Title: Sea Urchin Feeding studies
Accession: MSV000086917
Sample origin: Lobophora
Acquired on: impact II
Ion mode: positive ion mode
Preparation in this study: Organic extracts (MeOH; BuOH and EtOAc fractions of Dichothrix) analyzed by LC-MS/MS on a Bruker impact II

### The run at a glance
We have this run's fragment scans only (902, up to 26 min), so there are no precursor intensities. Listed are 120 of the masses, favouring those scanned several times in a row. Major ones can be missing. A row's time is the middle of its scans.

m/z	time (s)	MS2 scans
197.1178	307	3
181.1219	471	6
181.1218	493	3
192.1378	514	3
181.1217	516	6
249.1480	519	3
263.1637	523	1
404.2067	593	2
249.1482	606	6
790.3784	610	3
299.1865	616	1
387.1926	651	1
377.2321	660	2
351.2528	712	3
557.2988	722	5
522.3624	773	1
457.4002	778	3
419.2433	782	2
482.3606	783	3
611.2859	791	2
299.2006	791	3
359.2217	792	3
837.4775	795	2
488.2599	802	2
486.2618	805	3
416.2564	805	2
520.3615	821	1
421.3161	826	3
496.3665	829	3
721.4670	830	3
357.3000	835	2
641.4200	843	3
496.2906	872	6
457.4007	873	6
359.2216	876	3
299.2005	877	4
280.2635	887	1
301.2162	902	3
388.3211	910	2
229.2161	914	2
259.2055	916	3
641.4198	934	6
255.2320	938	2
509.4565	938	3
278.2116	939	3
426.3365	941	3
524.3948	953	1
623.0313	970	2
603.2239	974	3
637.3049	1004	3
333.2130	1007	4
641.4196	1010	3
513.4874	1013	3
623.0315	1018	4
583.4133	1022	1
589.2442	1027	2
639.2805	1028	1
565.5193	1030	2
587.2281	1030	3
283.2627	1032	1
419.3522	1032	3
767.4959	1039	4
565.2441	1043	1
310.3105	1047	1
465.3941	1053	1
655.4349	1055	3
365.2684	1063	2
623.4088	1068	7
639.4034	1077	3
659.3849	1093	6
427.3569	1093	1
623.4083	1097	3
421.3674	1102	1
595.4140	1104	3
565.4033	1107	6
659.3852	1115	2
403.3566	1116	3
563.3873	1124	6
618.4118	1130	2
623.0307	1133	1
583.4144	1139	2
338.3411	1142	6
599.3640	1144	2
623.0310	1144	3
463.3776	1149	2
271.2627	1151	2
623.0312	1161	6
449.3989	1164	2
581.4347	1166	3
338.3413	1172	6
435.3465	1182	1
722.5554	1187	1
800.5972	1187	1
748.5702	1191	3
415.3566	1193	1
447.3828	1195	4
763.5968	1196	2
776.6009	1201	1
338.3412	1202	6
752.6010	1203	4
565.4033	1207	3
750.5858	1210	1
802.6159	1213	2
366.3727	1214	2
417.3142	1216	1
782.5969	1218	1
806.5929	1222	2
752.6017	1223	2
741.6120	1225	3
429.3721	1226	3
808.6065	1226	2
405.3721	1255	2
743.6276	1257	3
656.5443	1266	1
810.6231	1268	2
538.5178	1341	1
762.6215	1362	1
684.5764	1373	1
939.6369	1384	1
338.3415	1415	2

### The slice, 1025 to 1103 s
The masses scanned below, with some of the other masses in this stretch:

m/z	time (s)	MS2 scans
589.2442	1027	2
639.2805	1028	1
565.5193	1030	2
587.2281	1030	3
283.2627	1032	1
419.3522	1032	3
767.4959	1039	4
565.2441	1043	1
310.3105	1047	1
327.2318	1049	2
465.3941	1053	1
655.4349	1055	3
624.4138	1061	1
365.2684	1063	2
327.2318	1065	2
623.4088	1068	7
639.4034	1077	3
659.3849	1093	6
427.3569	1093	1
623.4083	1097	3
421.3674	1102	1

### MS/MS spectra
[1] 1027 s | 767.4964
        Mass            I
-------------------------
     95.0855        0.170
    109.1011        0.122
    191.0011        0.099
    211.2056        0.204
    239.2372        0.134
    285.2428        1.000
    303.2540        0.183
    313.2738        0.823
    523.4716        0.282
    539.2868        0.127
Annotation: Likely formula C39H74O12S ([M+H]+, ion C39H75O12S+). Class: Glycerolipids.
Fragment ions: 539.2868 C25H47O10S+; 523.4716 C33H63O4+; 313.2738 C19H37O3+; 285.2428 C17H33O3+; 239.2372 C16H31O+; 211.2056 C14H27O+; 191.0011 C6H7O5S+; 109.1011 C8H13+; 95.0855 C7H11+

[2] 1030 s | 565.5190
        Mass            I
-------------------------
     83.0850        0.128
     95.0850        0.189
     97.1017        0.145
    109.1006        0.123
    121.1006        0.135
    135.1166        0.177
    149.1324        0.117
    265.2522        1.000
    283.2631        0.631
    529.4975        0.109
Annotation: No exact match. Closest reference: DG 36:2 ([M+H]+ 621.5453), shifted by -56.0262 (-C3H4O). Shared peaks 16, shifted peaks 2. That gives C36H68O4 ([M+H]+). The link is tentative.
Fragment ions: 529.4975 C36H65O2+ (loss of 2 H2O); 283.2631 C18H35O2+; 265.2522 C18H33O+; 149.1324 C11H17+; 135.1166 C10H15+; 121.1006 C9H13+; 109.1006 C8H13+; 97.1017 C7H13+; 95.0850 C7H11+; 83.0850 C6H11+

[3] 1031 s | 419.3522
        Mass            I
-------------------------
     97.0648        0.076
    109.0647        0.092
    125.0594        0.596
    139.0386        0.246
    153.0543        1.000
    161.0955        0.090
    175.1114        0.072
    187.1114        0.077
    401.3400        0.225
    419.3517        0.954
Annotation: Best ion formula, uncertain: C27H47O3+.
Fragment ions: 419.3517 C27H47O3+ (precursor); 401.3400 C27H45O2+ (loss of H2O); 187.1114 C13H15O+; 175.1114 C12H15O+; 161.0955 C11H13O+; 153.0543 C8H9O3+; 139.0386 C7H7O3+; 125.0594 C7H9O2+; 109.0647 C7H9O+; 97.0648 C6H9O+

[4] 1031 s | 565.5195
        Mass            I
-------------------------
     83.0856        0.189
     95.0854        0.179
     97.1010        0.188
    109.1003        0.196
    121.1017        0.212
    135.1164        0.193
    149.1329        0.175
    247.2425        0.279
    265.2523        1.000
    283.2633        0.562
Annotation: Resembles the [M+H]+ spectrum of DG 36:2 (m/z 621.5453); the precursor differs by -C3H4O. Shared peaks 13, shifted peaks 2. Formula C36H68O4, [M+H]+. The scaffold is a hypothesis.
Fragment ions: 283.2633 C18H35O2+; 265.2523 C18H33O+; 247.2425 C18H31+; 149.1329 C11H17+; 135.1164 C10H15+; 121.1017 C9H13+; 109.1003 C8H13+; 97.1010 C7H13+; 95.0854 C7H11+; 83.0856 C6H11+

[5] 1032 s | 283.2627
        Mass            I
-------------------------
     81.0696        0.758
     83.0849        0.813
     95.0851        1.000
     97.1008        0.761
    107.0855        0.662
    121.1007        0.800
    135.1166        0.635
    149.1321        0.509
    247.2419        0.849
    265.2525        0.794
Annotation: Composition C18H35O2+; not identified further.
Fragment ions: 265.2525 C18H33O+ (loss of H2O); 247.2419 C18H31+ (loss of 2 H2O); 149.1321 C11H17+; 135.1166 C10H15+; 121.1007 C9H13+; 107.0855 C8H11+; 97.1008 C7H13+ (loss of C11H22O2); 95.0851 C7H11+ (loss of C11H24O2); 83.0849 C6H11+; 81.0696 C6H9+

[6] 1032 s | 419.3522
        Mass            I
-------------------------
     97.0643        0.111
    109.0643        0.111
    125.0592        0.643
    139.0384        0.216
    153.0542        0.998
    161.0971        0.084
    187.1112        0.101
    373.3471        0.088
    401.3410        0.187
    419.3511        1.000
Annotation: Best ion formula, uncertain: C27H47O3+.
Fragment ions: 419.3511 C27H47O3+ (precursor); 401.3410 C27H45O2+ (loss of H2O); 373.3471 C26H45O+ (loss of CH2O2); 187.1112 C13H15O+; 153.0542 C8H9O3+; 139.0384 C7H7O3+; 125.0592 C7H9O2+; 109.0643 C7H9O+; 97.0643 C6H9O+

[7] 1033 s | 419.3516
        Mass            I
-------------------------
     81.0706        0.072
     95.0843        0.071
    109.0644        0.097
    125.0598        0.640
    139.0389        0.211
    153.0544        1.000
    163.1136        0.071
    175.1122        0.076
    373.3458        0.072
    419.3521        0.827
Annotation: Best ion formula, uncertain: C27H47O3+.
Fragment ions: 419.3521 C27H47O3+ (precursor); 373.3458 C26H45O+ (loss of CH2O2); 175.1122 C12H15O+; 153.0544 C8H9O3+; 139.0389 C7H7O3+; 125.0598 C7H9O2+; 109.0644 C7H9O+; 81.0706 C6H9+

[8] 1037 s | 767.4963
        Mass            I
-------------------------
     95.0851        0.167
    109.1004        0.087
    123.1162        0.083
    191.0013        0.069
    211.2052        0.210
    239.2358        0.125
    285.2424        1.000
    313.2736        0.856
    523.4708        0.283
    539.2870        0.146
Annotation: Likely formula C39H74O12S ([M+H]+, ion C39H75O12S+).
Fragment ions: 539.2870 C25H47O10S+; 523.4708 C33H63O4+; 313.2736 C19H37O3+; 285.2424 C17H33O3+; 239.2358 C16H31O+; 211.2052 C14H27O+; 191.0013 C6H7O5S+; 123.1162 C9H15+; 109.1004 C8H13+; 95.0851 C7H11+

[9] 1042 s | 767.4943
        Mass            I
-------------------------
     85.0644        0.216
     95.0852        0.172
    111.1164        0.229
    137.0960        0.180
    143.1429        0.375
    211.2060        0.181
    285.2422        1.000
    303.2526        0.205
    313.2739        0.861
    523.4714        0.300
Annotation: Likely formula C39H74O12S ([M+H]+, ion C39H75O12S+). Class: Glycerolipids.
Fragment ions: 523.4714 C33H63O4+; 313.2739 C19H37O3+; 303.2526 C17H35O4+; 285.2422 C17H33O3+; 211.2060 C14H27O+; 143.1429 C9H19O+; 137.0960 C9H13O+; 111.1164 C8H15+; 95.0852 C7H11+; 85.0644 C5H9O+

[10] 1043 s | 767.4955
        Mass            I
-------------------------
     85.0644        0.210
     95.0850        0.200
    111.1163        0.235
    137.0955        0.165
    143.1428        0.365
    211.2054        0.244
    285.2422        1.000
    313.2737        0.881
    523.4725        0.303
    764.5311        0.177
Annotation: Likely formula C39H74O12S ([M+H]+, ion C39H75O12S+).
Fragment ions: 523.4725 C33H63O4+; 313.2737 C19H37O3+; 285.2422 C17H33O3+; 211.2054 C14H27O+; 143.1428 C9H19O+; 137.0955 C9H13O+; 111.1163 C8H15+; 95.0850 C7H11+; 85.0644 C5H9O+

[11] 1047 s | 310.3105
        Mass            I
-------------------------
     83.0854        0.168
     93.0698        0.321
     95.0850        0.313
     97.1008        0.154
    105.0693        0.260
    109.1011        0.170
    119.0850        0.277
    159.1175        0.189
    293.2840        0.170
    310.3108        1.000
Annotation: Best ion formula, uncertain: C20H40NO+.
Fragment ions: 310.3108 C20H40NO+ (precursor); 293.2840 C20H37O+ (loss of NH3); 119.0850 C9H11+; 109.1011 C8H13+; 105.0693 C8H9+; 97.1008 C7H13+; 95.0850 C7H11+; 93.0698 C7H9+; 83.0854 C6H11+

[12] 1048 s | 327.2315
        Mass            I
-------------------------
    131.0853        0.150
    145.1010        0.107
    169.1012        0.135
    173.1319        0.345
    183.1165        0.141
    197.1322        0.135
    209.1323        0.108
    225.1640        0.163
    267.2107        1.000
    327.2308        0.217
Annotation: Composition C22H31O2+; not identified further.
Fragment ions: 327.2308 C22H31O2+ (precursor); 267.2107 C20H27+ (loss of C2H4O2); 225.1640 C17H21+ (loss of C5H10O2); 209.1323 C16H17+ (loss of C6H14O2); 197.1322 C15H17+ (loss of C7H14O2); 183.1165 C14H15+ (loss of C8H16O2); 173.1319 C13H17+ (loss of C9H14O2); 169.1012 C13H13+ (loss of C9H18O2); 145.1010 C11H13+ (loss of C11H18O2); 131.0853 C10H11+ (loss of C12H20O2)

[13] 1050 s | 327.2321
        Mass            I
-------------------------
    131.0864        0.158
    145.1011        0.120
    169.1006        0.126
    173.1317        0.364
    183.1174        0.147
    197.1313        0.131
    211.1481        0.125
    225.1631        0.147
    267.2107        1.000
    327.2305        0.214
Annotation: Composition C22H31O2+; not identified further.
Fragment ions: 327.2305 C22H31O2+ (precursor); 267.2107 C20H27+ (loss of C2H4O2); 225.1631 C17H21+ (loss of C5H10O2); 211.1481 C16H19+ (loss of C6H12O2); 197.1313 C15H17+ (loss of C7H14O2); 183.1174 C14H15+ (loss of C8H16O2); 173.1317 C13H17+ (loss of C9H14O2); 169.1006 C13H13+ (loss of C9H18O2); 145.1011 C11H13+ (loss of C11H18O2)

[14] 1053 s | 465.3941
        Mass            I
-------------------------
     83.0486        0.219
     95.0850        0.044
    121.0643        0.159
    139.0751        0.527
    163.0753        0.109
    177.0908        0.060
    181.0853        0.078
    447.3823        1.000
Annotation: Composition C29H53O4+; not identified further.
Fragment ions: 447.3823 C29H51O3+ (loss of H2O); 181.0853 C10H13O3+; 177.0908 C11H13O2+; 163.0753 C10H11O2+; 139.0751 C8H11O2+; 121.0643 C8H9O+; 95.0850 C7H11+; 83.0486 C5H7O+

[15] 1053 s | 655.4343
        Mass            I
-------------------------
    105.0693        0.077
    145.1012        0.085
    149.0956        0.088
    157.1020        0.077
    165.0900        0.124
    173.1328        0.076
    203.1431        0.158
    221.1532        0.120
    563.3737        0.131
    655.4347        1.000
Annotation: Best ion formula, uncertain: C43H59O5+.
Fragment ions: 655.4347 C43H59O5+ (precursor); 563.3737 C36H51O5+ (loss of C7H8); 221.1532 C14H21O2+; 203.1431 C14H19O+; 173.1328 C13H17+; 165.0900 C10H13O2+; 149.0956 C10H13O+; 145.1012 C11H13+; 105.0693 C8H9+

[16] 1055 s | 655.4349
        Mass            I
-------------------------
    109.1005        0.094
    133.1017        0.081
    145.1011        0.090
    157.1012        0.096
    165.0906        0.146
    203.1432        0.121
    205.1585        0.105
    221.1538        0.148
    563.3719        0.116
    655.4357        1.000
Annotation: Best ion formula, uncertain: C43H59O5+.
Fragment ions: 655.4357 C43H59O5+ (precursor); 563.3719 C36H51O5+ (loss of C7H8); 221.1538 C14H21O2+; 205.1585 C14H21O+; 203.1432 C14H19O+; 165.0906 C10H13O2+; 157.1012 C12H13+; 145.1011 C11H13+; 133.1017 C10H13+; 109.1005 C8H13+

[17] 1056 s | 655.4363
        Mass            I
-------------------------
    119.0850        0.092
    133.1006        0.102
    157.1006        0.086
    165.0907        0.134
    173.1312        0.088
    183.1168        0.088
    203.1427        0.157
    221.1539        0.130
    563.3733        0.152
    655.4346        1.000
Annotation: Best ion formula, uncertain: C43H59O5+.
Fragment ions: 655.4346 C43H59O5+ (precursor); 563.3733 C36H51O5+ (loss of C7H8); 221.1539 C14H21O2+; 203.1427 C14H19O+; 183.1168 C14H15+; 165.0907 C10H13O2+; 157.1006 C12H13+; 133.1006 C10H13+; 119.0850 C9H11+

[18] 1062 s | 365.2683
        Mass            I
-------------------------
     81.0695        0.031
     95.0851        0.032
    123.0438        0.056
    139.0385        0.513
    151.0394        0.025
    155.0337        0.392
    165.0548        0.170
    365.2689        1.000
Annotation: [M+H]+ of C22H36O4; a weak lead is 1-(2,4,6-trihydroxyphenyl)hexadecan-1-one, CCCCCCCCCCCCCCCC(=O)c1c(O)cc(O)cc1O or something close to it.
Fragment ions: 365.2689 C22H37O4+ (precursor); 165.0548 C9H9O3+; 155.0337 C7H7O4+; 151.0394 C8H7O3+; 139.0385 C7H7O3+; 123.0438 C7H7O2+; 95.0851 C7H11+; 81.0695 C6H9+

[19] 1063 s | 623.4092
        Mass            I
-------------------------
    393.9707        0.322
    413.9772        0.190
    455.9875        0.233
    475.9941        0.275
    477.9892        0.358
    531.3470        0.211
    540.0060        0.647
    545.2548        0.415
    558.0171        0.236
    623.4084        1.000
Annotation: No annotation.

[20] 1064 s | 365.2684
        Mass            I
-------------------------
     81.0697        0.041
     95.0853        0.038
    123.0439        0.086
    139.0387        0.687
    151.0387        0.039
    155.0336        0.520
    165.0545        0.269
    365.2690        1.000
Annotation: Composition C22H37O4+; not identified further.
Fragment ions: 365.2690 C22H37O4+ (precursor); 165.0545 C9H9O3+; 155.0336 C7H7O4+; 151.0387 C8H7O3+; 139.0387 C7H7O3+; 123.0439 C7H7O2+; 95.0853 C7H11+; 81.0697 C6H9+

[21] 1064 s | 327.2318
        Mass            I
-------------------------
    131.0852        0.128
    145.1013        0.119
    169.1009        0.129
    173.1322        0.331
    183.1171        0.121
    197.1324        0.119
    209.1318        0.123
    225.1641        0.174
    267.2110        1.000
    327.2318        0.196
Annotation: Composition C22H31O2+; not identified further.
Fragment ions: 327.2318 C22H31O2+ (precursor); 267.2110 C20H27+ (loss of C2H4O2); 225.1641 C17H21+ (loss of C5H10O2); 209.1318 C16H17+ (loss of C6H14O2); 197.1324 C15H17+ (loss of C7H14O2); 183.1171 C14H15+ (loss of C8H16O2); 173.1322 C13H17+ (loss of C9H14O2); 169.1009 C13H13+ (loss of C9H18O2); 145.1013 C11H13+ (loss of C11H18O2); 131.0852 C10H11+ (loss of C12H20O2)

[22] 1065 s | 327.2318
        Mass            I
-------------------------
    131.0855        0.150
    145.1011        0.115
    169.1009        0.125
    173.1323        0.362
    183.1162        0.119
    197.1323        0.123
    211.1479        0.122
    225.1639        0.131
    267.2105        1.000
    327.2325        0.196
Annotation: Composition C22H31O2+; not identified further.
Fragment ions: 327.2325 C22H31O2+ (precursor); 267.2105 C20H27+ (loss of C2H4O2); 225.1639 C17H21+ (loss of C5H10O2); 211.1479 C16H19+ (loss of C6H12O2); 197.1323 C15H17+ (loss of C7H14O2); 183.1162 C14H15+ (loss of C8H16O2); 173.1323 C13H17+ (loss of C9H14O2); 169.1009 C13H13+ (loss of C9H18O2); 145.1011 C11H13+ (loss of C11H18O2); 131.0855 C10H11+ (loss of C12H20O2)

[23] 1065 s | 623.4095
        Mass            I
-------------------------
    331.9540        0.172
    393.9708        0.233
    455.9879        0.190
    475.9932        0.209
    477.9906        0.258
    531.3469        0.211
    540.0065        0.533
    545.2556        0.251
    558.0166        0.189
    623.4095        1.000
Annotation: No confident match or formula.

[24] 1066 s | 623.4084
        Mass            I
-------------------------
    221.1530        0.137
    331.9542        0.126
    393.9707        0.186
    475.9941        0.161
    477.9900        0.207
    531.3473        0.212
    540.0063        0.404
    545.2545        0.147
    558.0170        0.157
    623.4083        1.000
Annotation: Best ion formula, uncertain: C42H55O4+. This ion alone may not settle the call.

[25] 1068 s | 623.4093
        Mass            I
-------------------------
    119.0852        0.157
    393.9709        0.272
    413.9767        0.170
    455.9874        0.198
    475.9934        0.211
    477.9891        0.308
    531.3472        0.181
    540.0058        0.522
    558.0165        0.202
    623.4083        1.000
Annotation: Best ion formula, uncertain: C42H55O4+. This ion alone may not settle the call.

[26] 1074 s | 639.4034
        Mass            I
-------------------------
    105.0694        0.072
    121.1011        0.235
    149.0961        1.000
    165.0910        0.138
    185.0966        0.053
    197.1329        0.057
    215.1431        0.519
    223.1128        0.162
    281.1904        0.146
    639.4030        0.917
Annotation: Best ion formula, uncertain: C42H55O5+.
Fragment ions: 639.4030 C42H55O5+ (precursor); 281.1904 C20H25O+; 215.1431 C15H19O+; 197.1329 C15H17+; 185.0966 C13H13O+; 165.0910 C10H13O2+; 149.0961 C10H13O+; 121.1011 C9H13+; 105.0694 C8H9+

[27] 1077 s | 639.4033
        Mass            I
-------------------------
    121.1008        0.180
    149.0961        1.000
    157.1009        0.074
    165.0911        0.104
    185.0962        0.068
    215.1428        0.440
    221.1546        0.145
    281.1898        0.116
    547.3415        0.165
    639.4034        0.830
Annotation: Best ion formula, uncertain: C42H55O5+.
Fragment ions: 639.4034 C42H55O5+ (precursor); 547.3415 C35H47O5+ (loss of C7H8); 281.1898 C20H25O+; 215.1428 C15H19O+; 185.0962 C13H13O+; 165.0911 C10H13O2+; 157.1009 C12H13+; 149.0961 C10H13O+; 121.1008 C9H13+

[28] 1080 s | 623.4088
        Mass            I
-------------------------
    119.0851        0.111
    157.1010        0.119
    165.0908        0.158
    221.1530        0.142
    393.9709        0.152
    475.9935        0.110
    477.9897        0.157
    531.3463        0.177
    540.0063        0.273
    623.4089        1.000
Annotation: Best ion formula, uncertain: C42H55O4+. This ion alone may not settle the call.
Fragment ions: 623.4089 C42H55O4+ (precursor); 531.3463 C35H47O4+ (loss of C7H8); 221.1530 C14H21O2+; 165.0908 C10H13O2+; 157.1010 C12H13+; 119.0851 C9H11+

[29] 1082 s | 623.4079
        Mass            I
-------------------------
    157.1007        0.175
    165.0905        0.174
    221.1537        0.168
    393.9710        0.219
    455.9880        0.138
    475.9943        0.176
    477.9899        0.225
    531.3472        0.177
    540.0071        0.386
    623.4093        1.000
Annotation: Small ions: 157.1007 C12H13+.

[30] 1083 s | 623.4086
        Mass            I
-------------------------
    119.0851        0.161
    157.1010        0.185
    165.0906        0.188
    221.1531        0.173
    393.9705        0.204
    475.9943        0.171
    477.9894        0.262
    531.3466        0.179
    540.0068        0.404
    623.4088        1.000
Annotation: Small ions: 157.1010 C12H13+, 119.0851 C9H11+.

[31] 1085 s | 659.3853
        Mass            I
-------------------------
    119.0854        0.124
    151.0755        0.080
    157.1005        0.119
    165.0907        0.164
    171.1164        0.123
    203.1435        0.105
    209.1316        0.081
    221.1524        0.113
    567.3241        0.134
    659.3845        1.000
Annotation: Formula candidates: C41H56O5P+ 0.15. Small ions: 171.1164 C13H15+, 157.1005 C12H13+, 151.0755 C9H11O2+, 119.0854 C9H11+.

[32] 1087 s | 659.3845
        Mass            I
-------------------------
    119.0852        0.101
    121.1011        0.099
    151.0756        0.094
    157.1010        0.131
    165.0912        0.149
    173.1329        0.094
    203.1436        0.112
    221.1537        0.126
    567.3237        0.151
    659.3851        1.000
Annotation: Formula candidates: C43H51N2O4+ 0.14. Small ions: 173.1329 C13H17+, 165.0912 C10H13O2+, 157.1010 C12H13+, 151.0756 C9H11O2+, 121.1011 C9H13+, 119.0852 C9H11+.

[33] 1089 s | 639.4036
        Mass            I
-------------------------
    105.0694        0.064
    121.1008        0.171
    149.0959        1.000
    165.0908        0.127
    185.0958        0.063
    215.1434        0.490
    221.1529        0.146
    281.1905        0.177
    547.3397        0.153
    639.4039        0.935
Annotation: Best ion formula, uncertain: C42H55O5+.
Fragment ions: 639.4039 C42H55O5+ (precursor); 547.3397 C35H47O5+ (loss of C7H8); 281.1905 C20H25O+; 221.1529 C14H21O2+; 215.1434 C15H19O+; 185.0958 C13H13O+; 165.0908 C10H13O2+; 149.0959 C10H13O+; 121.1008 C9H13+; 105.0694 C8H9+

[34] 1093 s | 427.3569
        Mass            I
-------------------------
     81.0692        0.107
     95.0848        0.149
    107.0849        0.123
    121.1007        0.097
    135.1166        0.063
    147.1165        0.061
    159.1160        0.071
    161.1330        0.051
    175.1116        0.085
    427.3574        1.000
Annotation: Composition C29H47O2+; not identified further. Class: Steroids and steroid derivatives.
Fragment ions: 427.3574 C29H47O2+ (precursor); 175.1116 C12H15O+; 161.1330 C12H17+; 159.1160 C12H15+; 147.1165 C11H15+; 135.1166 C10H15+; 121.1007 C9H13+; 107.0849 C8H11+; 95.0848 C7H11+; 81.0692 C6H9+

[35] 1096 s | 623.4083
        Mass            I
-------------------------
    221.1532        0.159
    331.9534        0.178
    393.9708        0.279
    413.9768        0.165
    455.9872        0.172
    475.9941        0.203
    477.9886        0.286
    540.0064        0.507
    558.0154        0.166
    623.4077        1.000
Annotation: Unassigned.

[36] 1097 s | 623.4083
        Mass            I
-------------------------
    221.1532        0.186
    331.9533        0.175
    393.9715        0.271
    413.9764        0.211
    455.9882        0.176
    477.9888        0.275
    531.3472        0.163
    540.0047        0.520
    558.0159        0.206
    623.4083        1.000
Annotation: Not annotated.

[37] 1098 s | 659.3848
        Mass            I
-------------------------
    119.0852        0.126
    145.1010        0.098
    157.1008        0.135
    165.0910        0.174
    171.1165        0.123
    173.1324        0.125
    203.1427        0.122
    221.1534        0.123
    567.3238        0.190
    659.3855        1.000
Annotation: Formula candidates: C43H51N2O4+ 0.15. Small ions: 173.1324 C13H17+, 171.1165 C13H15+, 157.1008 C12H13+, 145.1010 C11H13+, 119.0852 C9H11+.

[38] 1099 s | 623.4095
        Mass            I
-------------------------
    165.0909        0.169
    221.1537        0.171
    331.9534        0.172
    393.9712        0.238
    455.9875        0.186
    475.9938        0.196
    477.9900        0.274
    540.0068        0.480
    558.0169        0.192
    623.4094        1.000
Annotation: Unassigned.

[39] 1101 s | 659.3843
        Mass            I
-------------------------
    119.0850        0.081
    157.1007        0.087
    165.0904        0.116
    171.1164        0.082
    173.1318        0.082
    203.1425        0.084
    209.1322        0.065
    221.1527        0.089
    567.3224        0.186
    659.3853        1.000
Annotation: Formula candidates: C43H51N2O4+ 0.16. Small ions: 173.1318 C13H17+, 171.1164 C13H15+, 157.1007 C12H13+, 119.0850 C9H11+.

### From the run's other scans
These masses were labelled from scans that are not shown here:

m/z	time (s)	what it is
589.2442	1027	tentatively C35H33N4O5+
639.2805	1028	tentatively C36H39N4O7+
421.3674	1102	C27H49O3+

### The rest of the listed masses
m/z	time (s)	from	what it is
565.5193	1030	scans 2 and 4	probably C36H68O4 [M+H]+
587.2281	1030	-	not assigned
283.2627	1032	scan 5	C18H35O2+
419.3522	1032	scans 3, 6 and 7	tentatively C27H47O3+
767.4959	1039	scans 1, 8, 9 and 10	probably C39H74O12S [M+H]+
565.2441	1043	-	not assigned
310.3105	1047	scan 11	tentatively C20H40NO+
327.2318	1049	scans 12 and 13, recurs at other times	C22H31O2+ (perhaps background, or a peak's tail)
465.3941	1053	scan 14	C29H53O4+
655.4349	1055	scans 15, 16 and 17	tentatively C43H59O5+
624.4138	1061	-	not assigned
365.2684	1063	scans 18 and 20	tentatively 1-(2,4,6-trihydroxyphenyl)hexadecan-1-one or an isomer, C22H36O4 [M+H]+
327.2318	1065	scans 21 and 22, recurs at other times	C22H31O2+ (perhaps background, or a peak's tail)
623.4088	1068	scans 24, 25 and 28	tentatively C42H55O4+
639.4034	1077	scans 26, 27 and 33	tentatively C42H55O5+
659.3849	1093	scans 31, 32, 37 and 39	not assigned
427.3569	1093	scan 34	C29H47O2+
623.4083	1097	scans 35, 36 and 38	not assigned